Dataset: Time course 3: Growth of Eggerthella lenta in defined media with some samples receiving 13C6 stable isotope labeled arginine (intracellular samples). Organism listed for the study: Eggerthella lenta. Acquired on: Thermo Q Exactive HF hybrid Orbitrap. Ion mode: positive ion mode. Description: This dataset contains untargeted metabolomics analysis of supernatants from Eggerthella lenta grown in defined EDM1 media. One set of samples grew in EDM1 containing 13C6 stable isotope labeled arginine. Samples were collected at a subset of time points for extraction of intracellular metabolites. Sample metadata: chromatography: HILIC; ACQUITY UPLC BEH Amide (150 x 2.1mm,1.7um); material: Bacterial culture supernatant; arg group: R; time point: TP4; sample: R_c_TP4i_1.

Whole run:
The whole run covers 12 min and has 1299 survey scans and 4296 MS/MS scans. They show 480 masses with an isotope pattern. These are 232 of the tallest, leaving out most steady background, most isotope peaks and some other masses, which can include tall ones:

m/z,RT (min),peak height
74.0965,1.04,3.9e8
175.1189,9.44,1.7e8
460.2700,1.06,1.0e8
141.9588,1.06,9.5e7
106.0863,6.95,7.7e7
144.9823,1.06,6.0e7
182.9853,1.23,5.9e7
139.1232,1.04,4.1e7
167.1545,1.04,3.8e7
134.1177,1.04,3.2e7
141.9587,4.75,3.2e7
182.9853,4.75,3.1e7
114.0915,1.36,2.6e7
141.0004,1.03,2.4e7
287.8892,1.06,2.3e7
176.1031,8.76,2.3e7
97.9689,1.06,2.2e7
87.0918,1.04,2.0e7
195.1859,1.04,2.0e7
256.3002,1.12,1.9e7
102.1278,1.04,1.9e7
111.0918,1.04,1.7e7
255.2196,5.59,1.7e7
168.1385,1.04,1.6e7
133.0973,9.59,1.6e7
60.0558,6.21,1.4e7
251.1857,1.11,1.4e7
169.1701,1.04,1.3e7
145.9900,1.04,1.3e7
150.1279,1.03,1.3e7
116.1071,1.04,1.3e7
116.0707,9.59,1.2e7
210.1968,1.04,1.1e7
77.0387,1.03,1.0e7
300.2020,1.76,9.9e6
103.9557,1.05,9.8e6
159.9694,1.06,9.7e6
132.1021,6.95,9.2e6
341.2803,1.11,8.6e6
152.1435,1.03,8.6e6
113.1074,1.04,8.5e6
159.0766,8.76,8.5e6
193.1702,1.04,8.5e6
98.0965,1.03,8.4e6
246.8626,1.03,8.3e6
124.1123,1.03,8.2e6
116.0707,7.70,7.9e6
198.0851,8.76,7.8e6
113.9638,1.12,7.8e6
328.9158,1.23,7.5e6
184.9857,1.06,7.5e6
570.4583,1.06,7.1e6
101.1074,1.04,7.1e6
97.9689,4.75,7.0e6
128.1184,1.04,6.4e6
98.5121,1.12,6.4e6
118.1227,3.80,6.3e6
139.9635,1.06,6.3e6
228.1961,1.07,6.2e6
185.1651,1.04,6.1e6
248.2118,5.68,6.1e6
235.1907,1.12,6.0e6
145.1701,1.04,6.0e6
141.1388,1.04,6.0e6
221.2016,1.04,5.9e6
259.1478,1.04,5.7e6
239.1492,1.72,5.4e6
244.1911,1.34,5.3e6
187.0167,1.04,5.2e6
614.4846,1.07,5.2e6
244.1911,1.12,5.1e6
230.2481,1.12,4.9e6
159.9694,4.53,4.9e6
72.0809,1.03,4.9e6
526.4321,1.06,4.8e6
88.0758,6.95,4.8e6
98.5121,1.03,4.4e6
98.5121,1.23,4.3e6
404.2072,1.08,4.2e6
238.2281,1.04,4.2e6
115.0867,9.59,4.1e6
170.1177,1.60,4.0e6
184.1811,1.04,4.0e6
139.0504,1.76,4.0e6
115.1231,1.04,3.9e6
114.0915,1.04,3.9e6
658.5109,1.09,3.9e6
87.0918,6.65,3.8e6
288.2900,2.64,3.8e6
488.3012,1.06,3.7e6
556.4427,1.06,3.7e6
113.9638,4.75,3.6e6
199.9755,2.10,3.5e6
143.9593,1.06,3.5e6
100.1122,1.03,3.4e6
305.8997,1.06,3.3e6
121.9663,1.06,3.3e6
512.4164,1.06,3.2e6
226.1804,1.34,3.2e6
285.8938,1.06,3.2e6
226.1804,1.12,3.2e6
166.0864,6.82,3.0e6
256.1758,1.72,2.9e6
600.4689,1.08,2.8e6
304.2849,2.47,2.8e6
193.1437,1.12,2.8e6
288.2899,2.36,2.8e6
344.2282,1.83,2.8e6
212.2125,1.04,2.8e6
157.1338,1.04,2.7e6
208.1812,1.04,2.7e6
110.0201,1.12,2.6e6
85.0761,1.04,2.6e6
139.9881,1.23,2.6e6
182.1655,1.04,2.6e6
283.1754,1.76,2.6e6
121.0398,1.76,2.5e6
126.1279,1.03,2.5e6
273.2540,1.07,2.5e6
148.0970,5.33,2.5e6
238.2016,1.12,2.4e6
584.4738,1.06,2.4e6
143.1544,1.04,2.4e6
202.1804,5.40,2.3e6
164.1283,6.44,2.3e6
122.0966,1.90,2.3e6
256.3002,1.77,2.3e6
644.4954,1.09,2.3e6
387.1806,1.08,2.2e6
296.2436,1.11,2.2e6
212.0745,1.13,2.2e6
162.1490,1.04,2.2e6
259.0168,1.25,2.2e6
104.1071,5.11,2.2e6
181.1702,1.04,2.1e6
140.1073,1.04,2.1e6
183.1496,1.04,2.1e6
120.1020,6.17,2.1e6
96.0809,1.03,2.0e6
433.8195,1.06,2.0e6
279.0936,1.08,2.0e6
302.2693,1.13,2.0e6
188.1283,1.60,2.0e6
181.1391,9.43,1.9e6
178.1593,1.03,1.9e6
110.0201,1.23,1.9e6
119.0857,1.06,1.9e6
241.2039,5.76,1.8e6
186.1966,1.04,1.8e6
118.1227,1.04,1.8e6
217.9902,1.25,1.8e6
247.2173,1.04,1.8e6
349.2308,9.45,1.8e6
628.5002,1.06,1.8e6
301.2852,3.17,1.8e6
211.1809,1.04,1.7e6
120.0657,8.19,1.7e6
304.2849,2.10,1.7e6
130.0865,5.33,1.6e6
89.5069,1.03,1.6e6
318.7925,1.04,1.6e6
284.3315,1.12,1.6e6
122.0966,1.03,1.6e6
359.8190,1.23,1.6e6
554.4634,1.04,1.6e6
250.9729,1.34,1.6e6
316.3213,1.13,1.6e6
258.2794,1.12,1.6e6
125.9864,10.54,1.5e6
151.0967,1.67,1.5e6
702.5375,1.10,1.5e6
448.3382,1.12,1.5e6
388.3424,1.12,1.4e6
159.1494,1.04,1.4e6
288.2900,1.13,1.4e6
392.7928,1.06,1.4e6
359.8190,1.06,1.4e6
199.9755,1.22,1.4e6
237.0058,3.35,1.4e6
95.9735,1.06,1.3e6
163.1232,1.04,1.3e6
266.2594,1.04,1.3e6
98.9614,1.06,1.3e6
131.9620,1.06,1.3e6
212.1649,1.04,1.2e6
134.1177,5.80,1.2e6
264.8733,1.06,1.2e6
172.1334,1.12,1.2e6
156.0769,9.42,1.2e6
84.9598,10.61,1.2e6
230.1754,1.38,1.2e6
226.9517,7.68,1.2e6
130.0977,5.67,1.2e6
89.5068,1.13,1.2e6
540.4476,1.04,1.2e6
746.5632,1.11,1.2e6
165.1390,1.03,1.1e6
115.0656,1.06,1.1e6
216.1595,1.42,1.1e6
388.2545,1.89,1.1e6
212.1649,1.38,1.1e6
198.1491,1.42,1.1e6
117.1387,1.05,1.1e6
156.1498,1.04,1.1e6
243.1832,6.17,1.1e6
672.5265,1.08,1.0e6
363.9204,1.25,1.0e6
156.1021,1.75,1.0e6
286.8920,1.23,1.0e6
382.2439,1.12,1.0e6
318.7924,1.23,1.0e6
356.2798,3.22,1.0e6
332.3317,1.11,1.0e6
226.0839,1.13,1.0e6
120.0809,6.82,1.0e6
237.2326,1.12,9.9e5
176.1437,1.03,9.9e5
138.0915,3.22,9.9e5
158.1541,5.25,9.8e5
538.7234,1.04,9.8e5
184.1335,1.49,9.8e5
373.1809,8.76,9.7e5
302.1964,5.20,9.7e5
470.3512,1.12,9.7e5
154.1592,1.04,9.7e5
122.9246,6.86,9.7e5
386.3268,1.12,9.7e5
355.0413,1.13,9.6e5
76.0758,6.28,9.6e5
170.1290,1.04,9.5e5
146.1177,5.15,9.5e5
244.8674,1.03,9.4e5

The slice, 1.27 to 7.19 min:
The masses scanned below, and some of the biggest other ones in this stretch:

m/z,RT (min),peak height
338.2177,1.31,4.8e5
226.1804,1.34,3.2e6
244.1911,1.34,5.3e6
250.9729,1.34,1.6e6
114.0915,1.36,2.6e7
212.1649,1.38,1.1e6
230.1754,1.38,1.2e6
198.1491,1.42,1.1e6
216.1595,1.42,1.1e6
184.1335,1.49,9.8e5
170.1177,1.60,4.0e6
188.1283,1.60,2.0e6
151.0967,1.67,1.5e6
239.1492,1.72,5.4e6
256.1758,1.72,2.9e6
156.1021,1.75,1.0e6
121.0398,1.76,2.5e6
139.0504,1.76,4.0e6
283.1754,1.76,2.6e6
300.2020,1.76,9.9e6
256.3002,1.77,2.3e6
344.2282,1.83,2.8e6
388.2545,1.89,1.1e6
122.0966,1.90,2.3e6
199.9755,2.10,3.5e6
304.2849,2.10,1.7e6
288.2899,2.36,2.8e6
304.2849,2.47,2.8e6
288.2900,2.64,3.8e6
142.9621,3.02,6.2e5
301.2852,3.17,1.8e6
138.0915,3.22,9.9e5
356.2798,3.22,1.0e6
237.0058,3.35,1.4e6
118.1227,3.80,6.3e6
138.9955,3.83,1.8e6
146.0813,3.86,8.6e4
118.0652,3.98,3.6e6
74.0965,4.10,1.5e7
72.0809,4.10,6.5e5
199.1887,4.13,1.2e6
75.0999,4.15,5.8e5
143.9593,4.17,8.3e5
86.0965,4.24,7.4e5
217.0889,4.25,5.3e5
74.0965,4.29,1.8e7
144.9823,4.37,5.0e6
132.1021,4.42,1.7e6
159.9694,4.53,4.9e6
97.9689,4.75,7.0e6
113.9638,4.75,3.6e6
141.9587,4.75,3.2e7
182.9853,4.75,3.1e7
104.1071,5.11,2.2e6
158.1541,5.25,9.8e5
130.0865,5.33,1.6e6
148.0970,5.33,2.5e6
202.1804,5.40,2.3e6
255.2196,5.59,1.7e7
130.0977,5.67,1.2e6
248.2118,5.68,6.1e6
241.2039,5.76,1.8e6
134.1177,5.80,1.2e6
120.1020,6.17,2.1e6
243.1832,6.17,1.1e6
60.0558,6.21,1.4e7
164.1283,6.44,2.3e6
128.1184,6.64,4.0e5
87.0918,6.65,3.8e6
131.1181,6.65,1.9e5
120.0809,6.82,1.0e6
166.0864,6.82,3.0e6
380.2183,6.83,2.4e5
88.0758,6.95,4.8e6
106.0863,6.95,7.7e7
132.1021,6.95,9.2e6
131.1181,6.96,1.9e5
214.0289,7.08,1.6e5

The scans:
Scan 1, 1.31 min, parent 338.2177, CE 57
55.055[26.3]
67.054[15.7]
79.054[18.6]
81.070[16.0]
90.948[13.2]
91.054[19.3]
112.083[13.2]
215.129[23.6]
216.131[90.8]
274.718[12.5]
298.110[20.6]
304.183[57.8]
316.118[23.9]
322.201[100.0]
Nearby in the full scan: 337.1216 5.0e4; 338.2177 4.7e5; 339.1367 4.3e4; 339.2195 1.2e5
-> Low-mass fragments fit 91.054 C7H7+, 81.070 C6H9+, 79.054 C6H7+, 67.054 C5H7+, 55.055 C4H7+. Commonly read as 91.054 (benzyl or tropylium), though other structures fit. No formula scored well. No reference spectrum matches.

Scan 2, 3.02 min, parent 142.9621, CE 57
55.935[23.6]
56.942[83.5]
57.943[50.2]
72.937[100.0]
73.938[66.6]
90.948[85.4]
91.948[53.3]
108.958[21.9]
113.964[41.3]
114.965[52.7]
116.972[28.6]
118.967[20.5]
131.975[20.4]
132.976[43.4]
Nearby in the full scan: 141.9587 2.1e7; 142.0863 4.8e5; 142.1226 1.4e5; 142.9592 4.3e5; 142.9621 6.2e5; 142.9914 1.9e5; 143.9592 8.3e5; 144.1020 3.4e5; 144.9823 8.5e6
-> Reads as inorganic or metal-containing ion. The spectrum may be mixed.

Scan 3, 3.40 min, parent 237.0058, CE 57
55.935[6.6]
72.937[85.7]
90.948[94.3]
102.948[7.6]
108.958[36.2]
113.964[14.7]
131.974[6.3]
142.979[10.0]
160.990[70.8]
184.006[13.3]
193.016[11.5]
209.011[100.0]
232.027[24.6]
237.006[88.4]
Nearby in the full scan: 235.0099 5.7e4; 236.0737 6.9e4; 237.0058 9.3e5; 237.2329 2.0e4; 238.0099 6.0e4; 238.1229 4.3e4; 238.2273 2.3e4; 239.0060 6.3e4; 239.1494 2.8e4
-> Reads as inorganic or metal-containing ion.

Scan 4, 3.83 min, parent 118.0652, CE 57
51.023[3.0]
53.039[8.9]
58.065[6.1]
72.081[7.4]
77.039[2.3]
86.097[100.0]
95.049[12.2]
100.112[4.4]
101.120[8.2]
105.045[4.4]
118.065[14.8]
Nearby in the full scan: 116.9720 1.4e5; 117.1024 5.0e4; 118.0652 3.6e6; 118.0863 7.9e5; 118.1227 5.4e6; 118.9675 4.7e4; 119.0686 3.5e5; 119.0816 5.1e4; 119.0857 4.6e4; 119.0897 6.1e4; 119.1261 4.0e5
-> Composition C8H8N+; not identified further. Much of the strong signal is not assigned to this ion. The spectrum may be mixed.

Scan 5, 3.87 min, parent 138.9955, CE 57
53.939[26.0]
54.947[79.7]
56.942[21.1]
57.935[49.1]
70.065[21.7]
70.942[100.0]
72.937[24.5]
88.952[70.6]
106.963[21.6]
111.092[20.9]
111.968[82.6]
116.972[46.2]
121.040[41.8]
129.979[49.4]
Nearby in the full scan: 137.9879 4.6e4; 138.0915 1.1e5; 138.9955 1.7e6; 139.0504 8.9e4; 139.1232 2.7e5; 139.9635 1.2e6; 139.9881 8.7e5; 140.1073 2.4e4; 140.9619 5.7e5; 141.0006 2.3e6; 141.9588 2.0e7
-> Reads as inorganic or metal-containing ion.

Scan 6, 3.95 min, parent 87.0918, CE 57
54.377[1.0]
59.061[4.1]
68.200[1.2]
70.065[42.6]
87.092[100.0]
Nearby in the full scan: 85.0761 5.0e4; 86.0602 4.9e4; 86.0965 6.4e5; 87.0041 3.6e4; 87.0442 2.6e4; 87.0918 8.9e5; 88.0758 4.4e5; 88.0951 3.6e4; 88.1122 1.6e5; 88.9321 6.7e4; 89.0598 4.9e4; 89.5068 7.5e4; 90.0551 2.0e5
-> Tentatively Piperazine, C1CNCCN1 (C4H10N2, [M+H]+).
Possible structures for C4H10N2 [M+H]+ (probability):
  Piperazine, C1CNCCN1 0.69
  pyrrolidin-3-amine, NC1CCNC1 0.04
  none of these 0.27
Peak formulas, by exact mass:
  87.092: C4H11N2+ (precursor)
  70.065: C4H8N+ loss of NH3
  59.061: C2H7N2+ loss of C2H4

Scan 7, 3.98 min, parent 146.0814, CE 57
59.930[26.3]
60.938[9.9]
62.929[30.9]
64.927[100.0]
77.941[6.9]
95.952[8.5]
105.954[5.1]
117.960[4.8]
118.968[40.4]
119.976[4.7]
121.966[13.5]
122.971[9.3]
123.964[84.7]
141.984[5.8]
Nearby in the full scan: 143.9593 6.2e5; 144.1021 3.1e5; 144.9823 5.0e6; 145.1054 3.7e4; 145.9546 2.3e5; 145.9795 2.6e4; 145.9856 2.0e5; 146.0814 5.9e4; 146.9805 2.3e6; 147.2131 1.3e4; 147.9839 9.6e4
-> Reads as inorganic or metal-containing ion. The spectrum may be mixed.

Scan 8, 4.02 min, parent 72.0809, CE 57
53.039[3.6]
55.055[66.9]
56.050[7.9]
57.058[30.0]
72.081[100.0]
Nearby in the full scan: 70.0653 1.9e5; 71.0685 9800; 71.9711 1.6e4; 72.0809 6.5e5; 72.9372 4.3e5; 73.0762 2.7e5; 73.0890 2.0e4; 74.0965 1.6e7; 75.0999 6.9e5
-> Likely formula C4H9N ([M+H]+, ion C4H10N+).
Possible structures (probability):
  Pyrrolidine, C1CCNC1 as [M+H]+ 0.24
  1-amino-2-methylpropan-2-ol, CC(C)(O)CN as [M+H-H2O]+ 0.05
  none of these 0.71
Peak formulas, by exact mass:
  72.081: C4H10N+ (precursor)
  56.050: C3H6N+ loss of CH4
  55.055: C4H7+ loss of NH3

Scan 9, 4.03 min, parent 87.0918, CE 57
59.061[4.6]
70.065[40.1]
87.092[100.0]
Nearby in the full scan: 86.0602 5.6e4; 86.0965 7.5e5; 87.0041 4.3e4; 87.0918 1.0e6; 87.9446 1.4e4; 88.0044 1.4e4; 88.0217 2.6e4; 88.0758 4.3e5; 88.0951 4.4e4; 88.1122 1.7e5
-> Likely formula C4H10N2 ([M+H]+, ion C4H11N2+). A better scan would help confirm this.
Possible structures for C4H10N2 [M+H]+ (probability):
  Piperazine, C1CNCCN1 0.28
  pyrrolidin-3-amine, NC1CCNC1 0.04
  none of these 0.68
Peak formulas, by exact mass:
  87.092: C4H11N2+ (precursor)
  70.065: C4H8N+ loss of NH3
  59.061: C2H7N2+ loss of C2H4

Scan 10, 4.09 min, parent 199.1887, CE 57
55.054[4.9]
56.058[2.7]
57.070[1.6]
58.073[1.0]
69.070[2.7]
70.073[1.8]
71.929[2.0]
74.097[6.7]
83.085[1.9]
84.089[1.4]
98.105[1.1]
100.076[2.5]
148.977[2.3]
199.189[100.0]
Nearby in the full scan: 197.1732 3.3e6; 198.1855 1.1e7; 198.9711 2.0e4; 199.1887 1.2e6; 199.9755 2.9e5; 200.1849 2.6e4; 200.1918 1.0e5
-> Low-mass fragments fit 74.097 C4H12N+. No formula scored well. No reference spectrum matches.

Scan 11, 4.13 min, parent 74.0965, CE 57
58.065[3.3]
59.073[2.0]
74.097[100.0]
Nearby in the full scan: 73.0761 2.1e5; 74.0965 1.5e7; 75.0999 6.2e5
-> Composition C4H12N+; not identified further. Class: Organonitrogen compounds.
Peak formulas, by exact mass:
  74.097: C4H12N+ (precursor)
  58.065: C3H8N+ loss of CH4

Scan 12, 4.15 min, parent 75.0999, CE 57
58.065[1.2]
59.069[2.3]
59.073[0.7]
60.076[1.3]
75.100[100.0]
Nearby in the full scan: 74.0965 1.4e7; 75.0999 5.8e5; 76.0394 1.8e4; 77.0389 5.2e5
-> Composition C4H12N+; not identified further. The selected precursor is its M+1 isotope peak.

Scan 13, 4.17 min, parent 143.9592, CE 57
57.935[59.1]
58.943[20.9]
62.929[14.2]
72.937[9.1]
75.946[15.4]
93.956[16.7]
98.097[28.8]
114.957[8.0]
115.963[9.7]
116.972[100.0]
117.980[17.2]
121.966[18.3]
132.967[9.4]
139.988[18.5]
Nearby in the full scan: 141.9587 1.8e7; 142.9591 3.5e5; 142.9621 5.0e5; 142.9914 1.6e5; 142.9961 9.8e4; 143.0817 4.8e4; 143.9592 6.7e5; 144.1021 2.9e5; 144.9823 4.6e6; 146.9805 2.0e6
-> Reads as inorganic or metal-containing ion.

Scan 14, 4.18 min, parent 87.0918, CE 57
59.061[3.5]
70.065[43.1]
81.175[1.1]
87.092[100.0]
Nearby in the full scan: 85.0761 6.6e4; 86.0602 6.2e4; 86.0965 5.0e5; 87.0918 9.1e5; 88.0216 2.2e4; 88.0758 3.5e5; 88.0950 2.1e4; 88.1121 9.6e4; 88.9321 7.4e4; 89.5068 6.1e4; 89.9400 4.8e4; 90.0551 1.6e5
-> Tentatively Piperazine, C1CNCCN1 (C4H10N2, [M+H]+).
Possible structures for C4H10N2 [M+H]+ (probability):
  Piperazine, C1CNCCN1 0.69
  pyrrolidin-3-amine, NC1CCNC1 0.04
  none of these 0.27
Peak formulas, by exact mass:
  87.092: C4H11N2+ (precursor)
  70.065: C4H8N+ loss of NH3
  59.061: C2H7N2+ loss of C2H4

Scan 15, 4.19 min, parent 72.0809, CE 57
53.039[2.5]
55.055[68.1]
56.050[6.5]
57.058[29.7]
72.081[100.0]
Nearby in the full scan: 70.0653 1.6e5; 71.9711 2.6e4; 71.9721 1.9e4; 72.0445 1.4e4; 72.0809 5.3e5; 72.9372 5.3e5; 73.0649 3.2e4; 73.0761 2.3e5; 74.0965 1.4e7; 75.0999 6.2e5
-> Likely formula C4H9N ([M+H]+, ion C4H10N+).
Possible structures (probability):
  Pyrrolidine, C1CCNC1 as [M+H]+ 0.24
  1-amino-2-methylpropan-2-ol, CC(C)(O)CN as [M+H-H2O]+ 0.05
  none of these 0.71
Peak formulas, by exact mass:
  72.081: C4H10N+ (precursor)
  56.050: C3H6N+ loss of CH4
  55.055: C4H7+ loss of NH3

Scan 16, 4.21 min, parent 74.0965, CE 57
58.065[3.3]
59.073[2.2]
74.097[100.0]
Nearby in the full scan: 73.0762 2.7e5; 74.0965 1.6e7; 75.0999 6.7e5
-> Composition C4H12N+; not identified further. Class: Organonitrogen compounds.
Peak formulas, by exact mass:
  74.097: C4H12N+ (precursor)
  58.065: C3H8N+ loss of CH4

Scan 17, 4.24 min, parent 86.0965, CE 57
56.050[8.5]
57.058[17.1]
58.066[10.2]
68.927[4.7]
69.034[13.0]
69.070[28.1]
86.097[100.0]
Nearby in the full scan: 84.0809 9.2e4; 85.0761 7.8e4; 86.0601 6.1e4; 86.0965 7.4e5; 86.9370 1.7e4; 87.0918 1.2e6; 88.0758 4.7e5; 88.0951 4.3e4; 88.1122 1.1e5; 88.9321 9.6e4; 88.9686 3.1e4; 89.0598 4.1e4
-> Likely formula C5H11N ([M+H]+, ion C5H12N+).
Possible structures for C5H11N [M+H]+ (probability):
  pentan-2-imine, CCCC(C)=N 0.07
  Piperidine, C1CCNCC1 0.07
  none of these 0.86
Peak formulas, by exact mass:
  86.097: C5H12N+ (precursor)
  69.070: C5H9+ loss of NH3
  58.066: C3H8N+ loss of C2H4
  56.050: C3H6N+ loss of C2H6

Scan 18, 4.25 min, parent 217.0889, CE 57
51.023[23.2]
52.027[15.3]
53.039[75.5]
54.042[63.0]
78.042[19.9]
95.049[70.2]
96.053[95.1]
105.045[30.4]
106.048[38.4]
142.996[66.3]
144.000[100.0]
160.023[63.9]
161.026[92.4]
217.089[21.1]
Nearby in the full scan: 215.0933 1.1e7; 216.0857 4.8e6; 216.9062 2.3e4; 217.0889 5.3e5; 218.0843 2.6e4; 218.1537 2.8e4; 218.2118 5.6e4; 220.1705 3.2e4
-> Likely magnesium adduct ion: MgC4H16N3O4Na+.

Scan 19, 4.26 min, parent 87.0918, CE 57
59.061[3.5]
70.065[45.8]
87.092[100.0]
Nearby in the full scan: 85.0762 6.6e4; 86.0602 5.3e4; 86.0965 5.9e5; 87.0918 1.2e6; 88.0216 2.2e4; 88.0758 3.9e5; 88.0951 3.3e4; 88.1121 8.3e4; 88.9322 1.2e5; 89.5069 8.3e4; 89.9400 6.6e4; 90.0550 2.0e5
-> Tentatively Piperazine, C1CNCCN1 (C4H10N2, [M+H]+).
Possible structures for C4H10N2 [M+H]+ (probability):
  Piperazine, C1CNCCN1 0.69
  pyrrolidin-3-amine, NC1CCNC1 0.04
  none of these 0.27
Peak formulas, by exact mass:
  87.092: C4H11N2+ (precursor)
  70.065: C4H8N+ loss of NH3
  59.061: C2H7N2+ loss of C2H4

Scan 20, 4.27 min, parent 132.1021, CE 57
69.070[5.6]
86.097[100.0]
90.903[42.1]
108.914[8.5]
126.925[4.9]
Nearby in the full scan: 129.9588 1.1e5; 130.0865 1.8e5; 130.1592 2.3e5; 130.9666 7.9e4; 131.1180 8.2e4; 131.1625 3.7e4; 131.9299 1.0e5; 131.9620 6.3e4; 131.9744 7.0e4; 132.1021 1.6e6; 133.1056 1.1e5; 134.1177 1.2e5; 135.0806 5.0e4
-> [M+H]+ of C6H13NO2; a weak lead is Leucine, CC(C)CC(N)C(=O)O or something close to it. Class: Carboxylic acids and derivatives.
Peak formulas, by exact mass:
  86.097: C5H12N+ loss of CH2O2
  69.070: C5H9+ loss of CH5NO2

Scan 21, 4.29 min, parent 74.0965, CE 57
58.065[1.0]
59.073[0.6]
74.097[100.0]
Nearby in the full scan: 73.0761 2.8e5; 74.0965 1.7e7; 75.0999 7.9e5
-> Composition C4H12N+; not identified further. Class: Organonitrogen compounds.
Peak formulas, by exact mass:
  74.097: C4H12N+ (precursor)
  58.065: C3H8N+ loss of CH4

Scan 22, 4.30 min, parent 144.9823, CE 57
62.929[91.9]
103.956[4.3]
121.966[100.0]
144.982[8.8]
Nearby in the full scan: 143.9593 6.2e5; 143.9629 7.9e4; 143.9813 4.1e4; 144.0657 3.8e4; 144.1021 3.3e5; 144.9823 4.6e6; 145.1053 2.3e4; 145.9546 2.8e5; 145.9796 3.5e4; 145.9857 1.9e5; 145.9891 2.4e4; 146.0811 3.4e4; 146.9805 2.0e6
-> Reads as inorganic or metal-containing ion.

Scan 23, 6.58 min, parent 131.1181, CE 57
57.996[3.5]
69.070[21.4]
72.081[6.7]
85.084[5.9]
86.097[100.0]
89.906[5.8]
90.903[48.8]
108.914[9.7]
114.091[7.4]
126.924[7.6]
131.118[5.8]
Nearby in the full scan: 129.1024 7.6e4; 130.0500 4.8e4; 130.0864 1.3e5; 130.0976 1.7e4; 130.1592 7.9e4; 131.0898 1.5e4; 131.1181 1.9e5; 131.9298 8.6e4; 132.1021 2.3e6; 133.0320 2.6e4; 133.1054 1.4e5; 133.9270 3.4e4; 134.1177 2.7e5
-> Likely formula C6H14N2O ([M+H]+, ion C6H15N2O+). Class: Carboxylic acids and derivatives.
Possible structures for C6H14N2O [M+H]+ (probability):
  isoleucinamide, CCC(C)C(N)C(N)=O 0.07
  N-(5-aminopentyl)formamide, NCCCCCNC=O 0.04
  CC(C)CC(N)C(N)=O 0.04
  none of these 0.85
Peak formulas, by exact mass:
  131.118: C6H15N2O+ (precursor)
  114.091: C6H12NO+ loss of NH3
  86.097: C5H12N+ loss of CH3NO
  72.081: C4H10N+ loss of C2H5NO
  69.070: C5H9+ loss of CH6N2O

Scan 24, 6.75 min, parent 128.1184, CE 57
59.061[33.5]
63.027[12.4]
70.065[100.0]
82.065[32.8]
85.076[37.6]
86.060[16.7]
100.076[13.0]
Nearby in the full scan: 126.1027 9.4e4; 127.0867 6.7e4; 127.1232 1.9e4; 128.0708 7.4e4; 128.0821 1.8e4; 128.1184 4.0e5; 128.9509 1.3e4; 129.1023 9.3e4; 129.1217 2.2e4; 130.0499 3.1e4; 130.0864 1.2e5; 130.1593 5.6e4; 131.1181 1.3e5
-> Composition C6H14N3+; not identified further.
Peak formulas, by exact mass:
  85.076: C4H9N2+ loss of C2H5N
  82.065: C5H8N+ loss of CH6N2
  70.065: C4H8N+ loss of C2H6N2
  59.061: C2H7N2+ loss of C4H7N

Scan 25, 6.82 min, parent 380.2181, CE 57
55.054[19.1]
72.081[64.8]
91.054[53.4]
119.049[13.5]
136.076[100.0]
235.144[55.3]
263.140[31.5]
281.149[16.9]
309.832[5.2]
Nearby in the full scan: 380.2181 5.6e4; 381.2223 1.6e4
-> Likely formula C19H29N3O5 ([M+H]+, ion C19H30N3O5+).
Possible structures for C19H29N3O5 [M+H]+ (probability):
  Tyr-Val-Val, CC(C)C(NC(=O)C(NC(=O)C(N)Cc1ccc(O)cc1)C(C)C)C(=O)O 0.43
  none of these 0.57
Peak formulas, by exact mass:
  281.149: C14H21N2O4+ loss of C5H9NO
  263.140: C14H19N2O3+
  235.144: C13H19N2O2+
  136.076: C8H10NO+
  119.049: C8H7O+
  91.054: C7H7+
  72.081: C4H10N+
  55.054: C4H7+

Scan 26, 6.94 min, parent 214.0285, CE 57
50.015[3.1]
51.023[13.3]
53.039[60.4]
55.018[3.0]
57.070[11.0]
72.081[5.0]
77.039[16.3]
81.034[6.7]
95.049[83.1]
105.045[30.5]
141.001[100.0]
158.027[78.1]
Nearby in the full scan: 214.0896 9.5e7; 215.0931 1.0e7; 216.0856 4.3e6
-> Likely formula C7H7N3O3S ([M+H]+, ion C7H8N3O3S+).
Possible structures for C7H7N3O3S [M+H]+ (probability):
  N=NC(=O)NS(=O)(=O)c1ccccc1 (in silico) 0.09
  benzenesulfonyliminourea, NC(=O)N=NS(=O)(=O)c1ccccc1 0.07
  none of these 0.84
Peak formulas, by exact mass:
  158.027: C6H8NO2S+ loss of CN2O
  141.001: C6H5O2S+ loss of CH3N3O
  105.045: C6H5N2+
  95.049: C6H7O+
  81.034: C5H5O+
  77.039: C6H5+
  53.039: C4H5+
  51.023: C4H3+

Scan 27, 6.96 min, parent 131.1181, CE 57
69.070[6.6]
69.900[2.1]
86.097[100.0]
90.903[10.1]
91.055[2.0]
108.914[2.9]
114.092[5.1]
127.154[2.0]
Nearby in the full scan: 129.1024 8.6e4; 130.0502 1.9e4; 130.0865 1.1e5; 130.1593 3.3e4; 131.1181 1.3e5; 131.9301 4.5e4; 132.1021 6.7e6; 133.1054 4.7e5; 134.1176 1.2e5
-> Composition C6H15N2O+; not identified further. Class: Carboxylic acids and derivatives.
Possible structures for C6H14N2O [M+H]+ (probability):
  N-(5-aminopentyl)formamide, NCCCCCNC=O 0.15
  none of these 0.85
Peak formulas, by exact mass:
  114.092: C6H12NO+ loss of NH3
  86.097: C5H12N+ loss of CH3NO
  69.070: C5H9+ loss of CH6N2O

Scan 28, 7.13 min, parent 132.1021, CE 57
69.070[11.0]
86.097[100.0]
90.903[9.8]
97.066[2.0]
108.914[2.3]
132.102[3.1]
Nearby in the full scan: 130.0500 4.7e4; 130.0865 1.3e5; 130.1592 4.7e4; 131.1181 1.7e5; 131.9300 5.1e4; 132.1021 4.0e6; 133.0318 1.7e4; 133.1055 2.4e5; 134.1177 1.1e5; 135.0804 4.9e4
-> Likely formula C6H13NO2 ([M+H]+, ion C6H14NO2+). Class: Carboxylic acids and derivatives.
Possible structures for C6H13NO2 [M+H]+ (probability):
  Leucine, CC(C)CC(N)C(=O)O 0.27
  Norleucine, CCCCC(N)C(=O)O 0.04
  none of these 0.69
Peak formulas, by exact mass:
  132.102: C6H14NO2+ (precursor)
  86.097: C5H12N+ loss of CH2O2
  69.070: C5H9+ loss of CH5NO2

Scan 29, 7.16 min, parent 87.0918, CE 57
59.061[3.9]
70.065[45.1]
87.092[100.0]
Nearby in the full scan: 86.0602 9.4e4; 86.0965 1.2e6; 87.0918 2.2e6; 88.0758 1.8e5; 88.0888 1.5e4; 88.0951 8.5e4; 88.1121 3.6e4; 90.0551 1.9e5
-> Tentatively Piperazine, C1CNCCN1 (C4H10N2, [M+H]+).
Possible structures for C4H10N2 [M+H]+ (probability):
  Piperazine, C1CNCCN1 0.69
  pyrrolidin-3-amine, NC1CCNC1 0.04
  none of these 0.27
Peak formulas, by exact mass:
  87.092: C4H11N2+ (precursor)
  70.065: C4H8N+ loss of NH3
  59.061: C2H7N2+ loss of C2H4

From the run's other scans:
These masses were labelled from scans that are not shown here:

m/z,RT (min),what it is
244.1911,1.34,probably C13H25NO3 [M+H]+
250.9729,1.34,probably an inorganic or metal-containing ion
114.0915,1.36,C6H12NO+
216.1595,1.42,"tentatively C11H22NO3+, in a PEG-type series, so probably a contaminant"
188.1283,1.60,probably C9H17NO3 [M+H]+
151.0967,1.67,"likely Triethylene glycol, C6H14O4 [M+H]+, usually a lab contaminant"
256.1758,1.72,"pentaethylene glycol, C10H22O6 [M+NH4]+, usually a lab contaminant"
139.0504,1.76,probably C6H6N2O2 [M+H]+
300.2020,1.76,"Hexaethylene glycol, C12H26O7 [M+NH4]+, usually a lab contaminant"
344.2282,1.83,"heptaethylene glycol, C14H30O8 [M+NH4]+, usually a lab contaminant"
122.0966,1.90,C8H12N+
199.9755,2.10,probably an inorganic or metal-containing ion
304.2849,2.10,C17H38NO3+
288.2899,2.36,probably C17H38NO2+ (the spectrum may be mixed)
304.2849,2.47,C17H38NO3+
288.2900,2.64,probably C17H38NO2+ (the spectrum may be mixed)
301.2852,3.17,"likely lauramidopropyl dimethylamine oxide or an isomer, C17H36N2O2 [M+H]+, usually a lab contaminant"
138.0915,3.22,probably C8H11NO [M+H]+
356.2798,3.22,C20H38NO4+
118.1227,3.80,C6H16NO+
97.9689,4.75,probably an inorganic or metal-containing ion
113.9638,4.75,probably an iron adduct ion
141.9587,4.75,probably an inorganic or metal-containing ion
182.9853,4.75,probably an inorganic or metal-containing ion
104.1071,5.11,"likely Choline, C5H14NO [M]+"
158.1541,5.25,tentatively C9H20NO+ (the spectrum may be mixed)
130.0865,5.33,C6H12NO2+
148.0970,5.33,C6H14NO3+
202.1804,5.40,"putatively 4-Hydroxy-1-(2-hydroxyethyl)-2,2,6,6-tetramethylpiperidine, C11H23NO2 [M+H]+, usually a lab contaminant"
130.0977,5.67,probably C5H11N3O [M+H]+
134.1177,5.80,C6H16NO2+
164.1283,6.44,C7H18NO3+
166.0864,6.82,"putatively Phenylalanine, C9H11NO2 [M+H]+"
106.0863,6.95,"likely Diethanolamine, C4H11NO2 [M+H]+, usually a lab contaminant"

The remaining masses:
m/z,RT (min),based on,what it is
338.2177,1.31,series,"likely a PEG-type polymer or detergent, one of a series 44.026 Da apart in neutral mass"
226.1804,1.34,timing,probably [M+H-H2O]+ of the molecule that gives 244.1911 (C13H25NO3)
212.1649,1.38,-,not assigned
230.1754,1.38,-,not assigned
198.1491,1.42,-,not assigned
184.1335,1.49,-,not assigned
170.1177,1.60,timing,probably [M+H-H2O]+ of the molecule that gives 188.1283 (C9H17NO3)
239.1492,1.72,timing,"probably [M+H]+ of the molecule that gives 256.1758 (pentaethylene glycol), usually a lab contaminant"
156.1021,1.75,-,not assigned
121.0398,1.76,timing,probably [M+H-H2O]+ of the molecule that gives 139.0504 (C6H6N2O2)
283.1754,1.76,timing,"probably [M+H]+ of the molecule that gives 300.2020 (Hexaethylene glycol), usually a lab contaminant"
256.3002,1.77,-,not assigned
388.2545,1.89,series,"likely a PEG-type polymer or detergent, one of a series 44.026 Da apart in neutral mass"
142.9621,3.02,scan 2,probably an inorganic or metal-containing ion
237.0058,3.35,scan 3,probably an inorganic or metal-containing ion
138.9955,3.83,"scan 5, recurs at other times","probably an inorganic or metal-containing ion (perhaps background, or a peak's tail)"
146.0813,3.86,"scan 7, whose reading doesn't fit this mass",not assigned
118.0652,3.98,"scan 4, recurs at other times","probably C8H8N+ (the spectrum may be mixed) (perhaps background, or a peak's tail)"
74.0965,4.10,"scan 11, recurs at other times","C4H12N+ (perhaps background, or a peak's tail)"
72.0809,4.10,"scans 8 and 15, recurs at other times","probably C4H9N [M+H]+ (perhaps background, or a peak's tail)"
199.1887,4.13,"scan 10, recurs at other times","not assigned (perhaps background, or a peak's tail)"
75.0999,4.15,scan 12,perhaps an isotope peak of C4H12N+
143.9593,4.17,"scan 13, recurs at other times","probably an inorganic or metal-containing ion (perhaps background, or a peak's tail)"
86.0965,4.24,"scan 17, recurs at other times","probably C5H11N [M+H]+ (perhaps background, or a peak's tail)"
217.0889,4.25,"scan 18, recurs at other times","probably a magnesium adduct ion (perhaps background, or a peak's tail)"
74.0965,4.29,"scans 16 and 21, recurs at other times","C4H12N+ (perhaps background, or a peak's tail)"
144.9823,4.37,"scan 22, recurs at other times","probably an inorganic or metal-containing ion (perhaps background, or a peak's tail)"
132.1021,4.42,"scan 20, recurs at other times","tentatively Leucine or an isomer, C6H13NO2 [M+H]+ (perhaps background, or a peak's tail)"
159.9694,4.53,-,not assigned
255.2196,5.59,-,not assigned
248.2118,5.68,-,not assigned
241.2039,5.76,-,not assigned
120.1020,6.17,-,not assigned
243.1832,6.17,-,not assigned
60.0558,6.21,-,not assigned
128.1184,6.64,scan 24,C6H14N3+
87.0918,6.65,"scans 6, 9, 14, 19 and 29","tentatively Piperazine, C4H10N2 [M+H]+"
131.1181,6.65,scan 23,probably C6H14N2O [M+H]+
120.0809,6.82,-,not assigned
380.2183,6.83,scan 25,probably C19H29N3O5 [M+H]+
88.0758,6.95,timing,"probably [M+H-H2O]+ of the molecule that gives 106.0863 (likely Diethanolamine), usually a lab contaminant"
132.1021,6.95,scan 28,probably C6H13NO2 [M+H]+
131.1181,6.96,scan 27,C6H15N2O+
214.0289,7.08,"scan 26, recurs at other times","probably C7H7N3O3S [M+H]+ (perhaps background, or a peak's tail)"

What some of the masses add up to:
- At 1.34 min, 2 masses probably come from one molecule, C13H25NO3: 244.1911 [M+H]+ and 226.1804 [M+H-H2O]+.
- At 1.60 min, 2 masses probably come from one molecule, C9H17NO3: 188.1283 [M+H]+ and 170.1177 [M+H-H2O]+.
- At 1.72 min, 2 masses probably come from one molecule, pentaethylene glycol (C10H22O6), usually a lab contaminant: 256.1758 [M+NH4]+ and 239.1492 [M+H]+.
- At 1.76 min, 2 masses probably come from one molecule, Hexaethylene glycol (C12H26O7), usually a lab contaminant: 300.2020 [M+NH4]+ and 283.1754 [M+H]+.
- At 1.76 min, 2 masses probably come from one molecule, C6H6N2O2: 139.0504 [M+H]+ and 121.0398 [M+H-H2O]+.
- At 6.95 min, 2 masses probably come from one molecule, likely Diethanolamine (C4H11NO2), usually a lab contaminant: 106.0863 [M+H]+ and 88.0758 [M+H-H2O]+.